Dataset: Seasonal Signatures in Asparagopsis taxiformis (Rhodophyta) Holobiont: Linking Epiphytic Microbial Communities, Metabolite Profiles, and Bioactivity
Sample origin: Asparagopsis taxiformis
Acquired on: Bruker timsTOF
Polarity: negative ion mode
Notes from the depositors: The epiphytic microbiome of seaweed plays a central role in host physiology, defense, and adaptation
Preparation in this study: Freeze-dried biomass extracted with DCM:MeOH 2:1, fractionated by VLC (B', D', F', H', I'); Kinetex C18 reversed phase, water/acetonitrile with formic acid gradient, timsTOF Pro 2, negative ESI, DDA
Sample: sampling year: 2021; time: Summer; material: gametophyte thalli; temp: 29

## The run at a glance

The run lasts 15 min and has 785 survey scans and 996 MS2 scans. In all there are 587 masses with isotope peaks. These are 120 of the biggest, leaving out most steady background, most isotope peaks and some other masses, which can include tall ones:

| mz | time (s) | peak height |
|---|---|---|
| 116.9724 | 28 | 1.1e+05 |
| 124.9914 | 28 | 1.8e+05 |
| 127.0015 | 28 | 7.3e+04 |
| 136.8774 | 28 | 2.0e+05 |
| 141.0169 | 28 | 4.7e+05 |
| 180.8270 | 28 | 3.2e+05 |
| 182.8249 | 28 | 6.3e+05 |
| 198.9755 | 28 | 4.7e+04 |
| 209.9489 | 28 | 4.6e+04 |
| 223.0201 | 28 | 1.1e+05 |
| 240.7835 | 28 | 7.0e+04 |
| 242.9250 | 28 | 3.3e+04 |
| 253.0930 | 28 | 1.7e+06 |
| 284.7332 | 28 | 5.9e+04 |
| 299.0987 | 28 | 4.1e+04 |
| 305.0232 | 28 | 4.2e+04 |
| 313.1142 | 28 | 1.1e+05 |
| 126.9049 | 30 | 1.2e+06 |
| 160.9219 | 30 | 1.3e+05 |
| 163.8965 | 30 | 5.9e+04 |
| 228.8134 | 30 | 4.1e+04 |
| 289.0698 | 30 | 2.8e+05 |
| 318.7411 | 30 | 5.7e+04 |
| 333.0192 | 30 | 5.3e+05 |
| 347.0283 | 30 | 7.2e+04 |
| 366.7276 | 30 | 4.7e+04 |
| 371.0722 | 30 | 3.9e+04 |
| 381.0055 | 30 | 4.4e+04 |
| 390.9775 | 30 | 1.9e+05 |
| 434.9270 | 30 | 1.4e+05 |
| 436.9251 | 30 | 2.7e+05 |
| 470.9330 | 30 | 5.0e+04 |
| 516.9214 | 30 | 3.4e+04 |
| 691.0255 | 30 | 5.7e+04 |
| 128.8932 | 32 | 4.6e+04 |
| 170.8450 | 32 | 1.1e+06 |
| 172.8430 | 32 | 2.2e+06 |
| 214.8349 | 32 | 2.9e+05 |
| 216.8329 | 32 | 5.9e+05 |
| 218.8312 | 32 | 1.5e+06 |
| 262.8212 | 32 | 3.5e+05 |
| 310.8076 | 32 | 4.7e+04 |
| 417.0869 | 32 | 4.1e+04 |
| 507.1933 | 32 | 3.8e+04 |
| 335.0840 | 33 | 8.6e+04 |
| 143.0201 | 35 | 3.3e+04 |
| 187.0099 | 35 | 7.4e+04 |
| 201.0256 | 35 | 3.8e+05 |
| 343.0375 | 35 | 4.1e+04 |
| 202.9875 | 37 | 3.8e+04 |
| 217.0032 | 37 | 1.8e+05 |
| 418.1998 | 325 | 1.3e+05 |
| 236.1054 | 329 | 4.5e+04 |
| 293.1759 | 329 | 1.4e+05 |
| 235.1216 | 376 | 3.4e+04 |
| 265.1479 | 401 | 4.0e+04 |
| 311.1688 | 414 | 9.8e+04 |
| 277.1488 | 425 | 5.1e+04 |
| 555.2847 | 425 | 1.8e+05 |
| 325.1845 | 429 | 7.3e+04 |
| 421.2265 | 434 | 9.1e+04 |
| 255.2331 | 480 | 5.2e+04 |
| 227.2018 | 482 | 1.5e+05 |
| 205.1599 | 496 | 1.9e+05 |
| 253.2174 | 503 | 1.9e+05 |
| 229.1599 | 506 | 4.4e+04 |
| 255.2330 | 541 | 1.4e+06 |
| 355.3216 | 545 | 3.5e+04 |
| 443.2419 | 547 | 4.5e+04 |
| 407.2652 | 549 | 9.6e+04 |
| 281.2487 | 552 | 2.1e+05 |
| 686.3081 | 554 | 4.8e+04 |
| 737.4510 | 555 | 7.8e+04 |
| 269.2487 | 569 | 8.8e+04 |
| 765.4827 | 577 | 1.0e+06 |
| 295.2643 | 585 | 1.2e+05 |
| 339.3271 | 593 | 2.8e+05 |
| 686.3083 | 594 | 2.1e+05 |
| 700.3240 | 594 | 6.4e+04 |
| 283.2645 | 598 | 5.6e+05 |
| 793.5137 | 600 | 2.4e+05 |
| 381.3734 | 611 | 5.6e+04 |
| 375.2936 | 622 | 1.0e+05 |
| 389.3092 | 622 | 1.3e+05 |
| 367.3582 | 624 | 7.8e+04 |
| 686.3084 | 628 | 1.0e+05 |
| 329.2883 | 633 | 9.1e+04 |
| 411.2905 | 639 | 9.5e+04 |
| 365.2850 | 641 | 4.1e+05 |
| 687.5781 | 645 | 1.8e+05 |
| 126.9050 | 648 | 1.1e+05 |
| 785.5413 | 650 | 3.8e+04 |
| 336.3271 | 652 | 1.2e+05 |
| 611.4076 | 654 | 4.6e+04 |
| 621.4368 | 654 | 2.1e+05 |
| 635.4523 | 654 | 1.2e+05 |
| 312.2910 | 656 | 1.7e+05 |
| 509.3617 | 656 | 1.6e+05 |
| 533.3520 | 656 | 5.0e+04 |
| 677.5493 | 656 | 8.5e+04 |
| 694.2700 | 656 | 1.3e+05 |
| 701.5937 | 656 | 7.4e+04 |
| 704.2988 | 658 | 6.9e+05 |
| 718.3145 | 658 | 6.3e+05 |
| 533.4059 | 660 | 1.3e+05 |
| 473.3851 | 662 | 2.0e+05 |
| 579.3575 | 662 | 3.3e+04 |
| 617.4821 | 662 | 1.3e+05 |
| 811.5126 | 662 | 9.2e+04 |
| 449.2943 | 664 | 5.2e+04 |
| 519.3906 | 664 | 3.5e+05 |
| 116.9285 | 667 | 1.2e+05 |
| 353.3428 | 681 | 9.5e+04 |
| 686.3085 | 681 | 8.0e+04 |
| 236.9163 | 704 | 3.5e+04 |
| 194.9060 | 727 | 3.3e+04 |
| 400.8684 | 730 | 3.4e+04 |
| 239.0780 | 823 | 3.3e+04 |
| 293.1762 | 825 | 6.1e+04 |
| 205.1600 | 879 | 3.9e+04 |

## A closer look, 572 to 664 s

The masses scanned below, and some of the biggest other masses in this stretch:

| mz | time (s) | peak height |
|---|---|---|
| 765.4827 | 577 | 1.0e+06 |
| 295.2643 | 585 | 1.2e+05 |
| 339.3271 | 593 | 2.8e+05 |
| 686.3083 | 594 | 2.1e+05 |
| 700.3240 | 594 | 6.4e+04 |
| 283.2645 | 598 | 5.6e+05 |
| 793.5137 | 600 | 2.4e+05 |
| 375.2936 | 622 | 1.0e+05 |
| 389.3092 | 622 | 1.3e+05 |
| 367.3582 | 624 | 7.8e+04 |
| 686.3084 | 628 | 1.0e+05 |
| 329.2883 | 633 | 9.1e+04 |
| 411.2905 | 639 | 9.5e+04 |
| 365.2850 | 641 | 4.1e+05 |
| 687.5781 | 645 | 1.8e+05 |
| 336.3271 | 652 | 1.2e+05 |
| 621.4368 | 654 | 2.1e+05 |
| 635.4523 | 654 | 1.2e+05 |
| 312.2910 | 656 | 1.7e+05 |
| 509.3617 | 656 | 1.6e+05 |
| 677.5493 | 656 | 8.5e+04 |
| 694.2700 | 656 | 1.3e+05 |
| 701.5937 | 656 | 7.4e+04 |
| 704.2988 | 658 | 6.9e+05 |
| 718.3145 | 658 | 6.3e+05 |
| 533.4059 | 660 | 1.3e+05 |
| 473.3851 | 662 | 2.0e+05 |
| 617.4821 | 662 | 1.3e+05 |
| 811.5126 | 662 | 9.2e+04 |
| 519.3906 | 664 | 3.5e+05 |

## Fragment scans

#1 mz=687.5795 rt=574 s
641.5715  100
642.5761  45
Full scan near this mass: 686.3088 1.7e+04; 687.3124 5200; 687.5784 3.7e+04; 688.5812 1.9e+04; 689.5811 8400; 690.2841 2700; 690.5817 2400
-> Reads as inorganic or metal-containing ion. Estimated probability 0.80.

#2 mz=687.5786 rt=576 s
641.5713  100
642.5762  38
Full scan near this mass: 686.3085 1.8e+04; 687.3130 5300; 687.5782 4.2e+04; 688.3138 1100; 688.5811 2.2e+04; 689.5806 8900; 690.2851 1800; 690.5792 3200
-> Reads as inorganic or metal-containing ion. Estimated probability 0.80.

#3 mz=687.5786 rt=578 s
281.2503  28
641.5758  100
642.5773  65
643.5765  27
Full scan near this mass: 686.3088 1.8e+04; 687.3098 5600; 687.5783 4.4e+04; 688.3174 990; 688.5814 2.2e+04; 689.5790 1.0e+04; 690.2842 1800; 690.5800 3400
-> Reads as inorganic or metal-containing ion. Estimated probability 0.80.

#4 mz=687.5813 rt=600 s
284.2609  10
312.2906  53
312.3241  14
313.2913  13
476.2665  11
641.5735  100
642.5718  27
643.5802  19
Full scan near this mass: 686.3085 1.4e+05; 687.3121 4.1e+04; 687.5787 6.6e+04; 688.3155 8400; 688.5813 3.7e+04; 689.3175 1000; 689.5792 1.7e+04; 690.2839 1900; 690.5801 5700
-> Reads as inorganic or metal-containing ion. Estimated probability 0.80.

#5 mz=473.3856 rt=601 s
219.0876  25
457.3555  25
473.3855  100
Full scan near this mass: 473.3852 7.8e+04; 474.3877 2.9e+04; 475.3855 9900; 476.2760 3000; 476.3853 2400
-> Tentative composition C27H53O6-. This ion alone may not settle the call. Estimated probability 0.73.
Peaks: 219.0876 C9H15O6- | 457.3555 C26H49O6- (CH4 lost) | 473.3855 C27H53O6- precursor

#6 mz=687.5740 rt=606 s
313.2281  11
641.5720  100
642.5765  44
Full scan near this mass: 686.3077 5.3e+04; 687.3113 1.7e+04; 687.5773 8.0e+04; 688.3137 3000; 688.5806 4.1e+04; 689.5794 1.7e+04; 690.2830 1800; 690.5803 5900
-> Reads as inorganic or metal-containing ion. Estimated probability 0.80.

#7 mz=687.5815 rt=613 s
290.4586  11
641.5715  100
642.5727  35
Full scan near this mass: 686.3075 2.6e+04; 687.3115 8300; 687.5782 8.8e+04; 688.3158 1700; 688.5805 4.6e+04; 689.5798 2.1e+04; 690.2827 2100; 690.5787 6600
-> Reads as inorganic or metal-containing ion. Estimated probability 0.80.

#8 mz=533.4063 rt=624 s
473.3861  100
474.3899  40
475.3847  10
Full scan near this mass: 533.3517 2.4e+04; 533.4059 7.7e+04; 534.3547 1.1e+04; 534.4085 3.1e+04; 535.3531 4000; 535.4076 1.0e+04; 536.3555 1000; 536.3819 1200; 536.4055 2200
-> Tentative composition C29H57O8-. This ion alone may not settle the call. Estimated probability 0.73.
Peaks: 473.3861 C27H53O6- (C2H4O2 lost)

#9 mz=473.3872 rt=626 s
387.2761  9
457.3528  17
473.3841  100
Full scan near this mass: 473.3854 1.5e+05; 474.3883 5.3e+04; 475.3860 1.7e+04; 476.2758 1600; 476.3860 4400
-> Comes out with scan 8, and together they fit one molecule, C27H54O6, as [M+CH3COO]- there and [M-H]- here. The ion is then C27H53O6-.
Peaks: 387.2761 C21H39O6- (C6H14 lost) | 457.3528 C26H49O6- (CH4 lost) | 473.3841 C27H53O6- precursor

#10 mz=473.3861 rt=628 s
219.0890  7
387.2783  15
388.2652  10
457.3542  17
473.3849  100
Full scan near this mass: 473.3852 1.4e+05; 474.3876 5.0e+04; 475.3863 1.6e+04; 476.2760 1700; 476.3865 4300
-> Appears at about the same time as scan 8, and the two masses fit one molecule, C27H54O6, as [M+CH3COO]- there and [M-H]- here. The ion is then C27H53O6-.

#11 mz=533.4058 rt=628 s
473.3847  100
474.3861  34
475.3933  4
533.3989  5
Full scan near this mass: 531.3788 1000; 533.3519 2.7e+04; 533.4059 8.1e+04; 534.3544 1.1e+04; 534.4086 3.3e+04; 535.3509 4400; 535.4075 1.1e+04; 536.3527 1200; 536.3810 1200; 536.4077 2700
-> Tentative composition C29H57O8-. This ion alone may not settle the call. Estimated probability 0.61.
Peaks: 473.3847 C27H53O6- (C2H4O2 lost)

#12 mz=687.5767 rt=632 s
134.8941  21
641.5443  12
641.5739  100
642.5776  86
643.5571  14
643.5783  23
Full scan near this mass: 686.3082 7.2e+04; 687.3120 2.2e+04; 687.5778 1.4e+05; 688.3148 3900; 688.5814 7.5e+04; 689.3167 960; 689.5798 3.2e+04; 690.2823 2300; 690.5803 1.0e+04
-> Reads as inorganic or metal-containing ion. Estimated probability 0.80.

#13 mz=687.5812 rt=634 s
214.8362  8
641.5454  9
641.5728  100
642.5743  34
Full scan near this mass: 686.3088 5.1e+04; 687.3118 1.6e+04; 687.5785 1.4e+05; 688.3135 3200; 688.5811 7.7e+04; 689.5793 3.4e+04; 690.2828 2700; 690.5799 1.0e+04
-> Reads as inorganic or metal-containing ion. Estimated probability 0.80.

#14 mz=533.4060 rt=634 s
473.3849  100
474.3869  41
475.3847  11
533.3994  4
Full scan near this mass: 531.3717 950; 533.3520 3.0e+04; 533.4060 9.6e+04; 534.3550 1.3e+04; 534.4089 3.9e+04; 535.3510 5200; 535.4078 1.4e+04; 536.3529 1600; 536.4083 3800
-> Tentative composition C29H57O8-. This ion alone may not settle the call. Estimated probability 0.62.
Peaks: 473.3849 C27H53O6- (C2H4O2 lost)

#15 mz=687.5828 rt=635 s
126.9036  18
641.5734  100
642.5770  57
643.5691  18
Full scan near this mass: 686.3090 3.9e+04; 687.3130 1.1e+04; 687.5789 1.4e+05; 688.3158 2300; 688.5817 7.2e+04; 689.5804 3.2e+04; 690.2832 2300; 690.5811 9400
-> Reads as inorganic or metal-containing ion. This scan alone may not settle the call. Estimated probability 0.78.

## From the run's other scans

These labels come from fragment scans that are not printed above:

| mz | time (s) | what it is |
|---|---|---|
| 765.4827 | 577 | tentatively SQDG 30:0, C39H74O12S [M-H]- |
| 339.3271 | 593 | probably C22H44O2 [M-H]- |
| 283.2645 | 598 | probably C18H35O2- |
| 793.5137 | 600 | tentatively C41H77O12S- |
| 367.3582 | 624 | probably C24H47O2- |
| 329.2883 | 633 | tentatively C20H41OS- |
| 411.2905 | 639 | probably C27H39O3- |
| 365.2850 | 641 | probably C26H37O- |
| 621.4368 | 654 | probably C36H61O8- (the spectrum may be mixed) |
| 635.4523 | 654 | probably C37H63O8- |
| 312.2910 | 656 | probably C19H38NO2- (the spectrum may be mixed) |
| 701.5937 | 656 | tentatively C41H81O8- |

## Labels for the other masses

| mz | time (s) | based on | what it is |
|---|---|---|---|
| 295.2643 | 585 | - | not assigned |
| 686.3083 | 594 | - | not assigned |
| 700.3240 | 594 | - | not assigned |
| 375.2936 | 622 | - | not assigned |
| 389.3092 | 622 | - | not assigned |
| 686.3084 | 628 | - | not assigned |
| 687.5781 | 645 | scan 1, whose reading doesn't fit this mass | not assigned |
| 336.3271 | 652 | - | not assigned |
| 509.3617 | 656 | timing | probably [M+Cl]- of the molecule that gives 473.3851 (tentatively C27H54O6) |
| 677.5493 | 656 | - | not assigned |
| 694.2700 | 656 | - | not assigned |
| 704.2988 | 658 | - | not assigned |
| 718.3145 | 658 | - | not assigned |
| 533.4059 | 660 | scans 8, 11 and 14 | tentatively C29H57O8- |
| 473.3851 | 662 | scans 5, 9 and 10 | tentatively C27H53O6-, which with 519.3906 and 509.3617 fits [M-H]- of C27H54O6 |
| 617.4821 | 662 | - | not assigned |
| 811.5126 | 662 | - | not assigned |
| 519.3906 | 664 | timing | probably [M+HCOO]- of the molecule that gives 473.3851 (tentatively C27H54O6) |

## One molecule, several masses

- At 662 s, 3 masses probably come from one molecule, C27H54O6: 473.3851 [M-H]-, 519.3906 [M+HCOO]- and 509.3617 [M+Cl]-.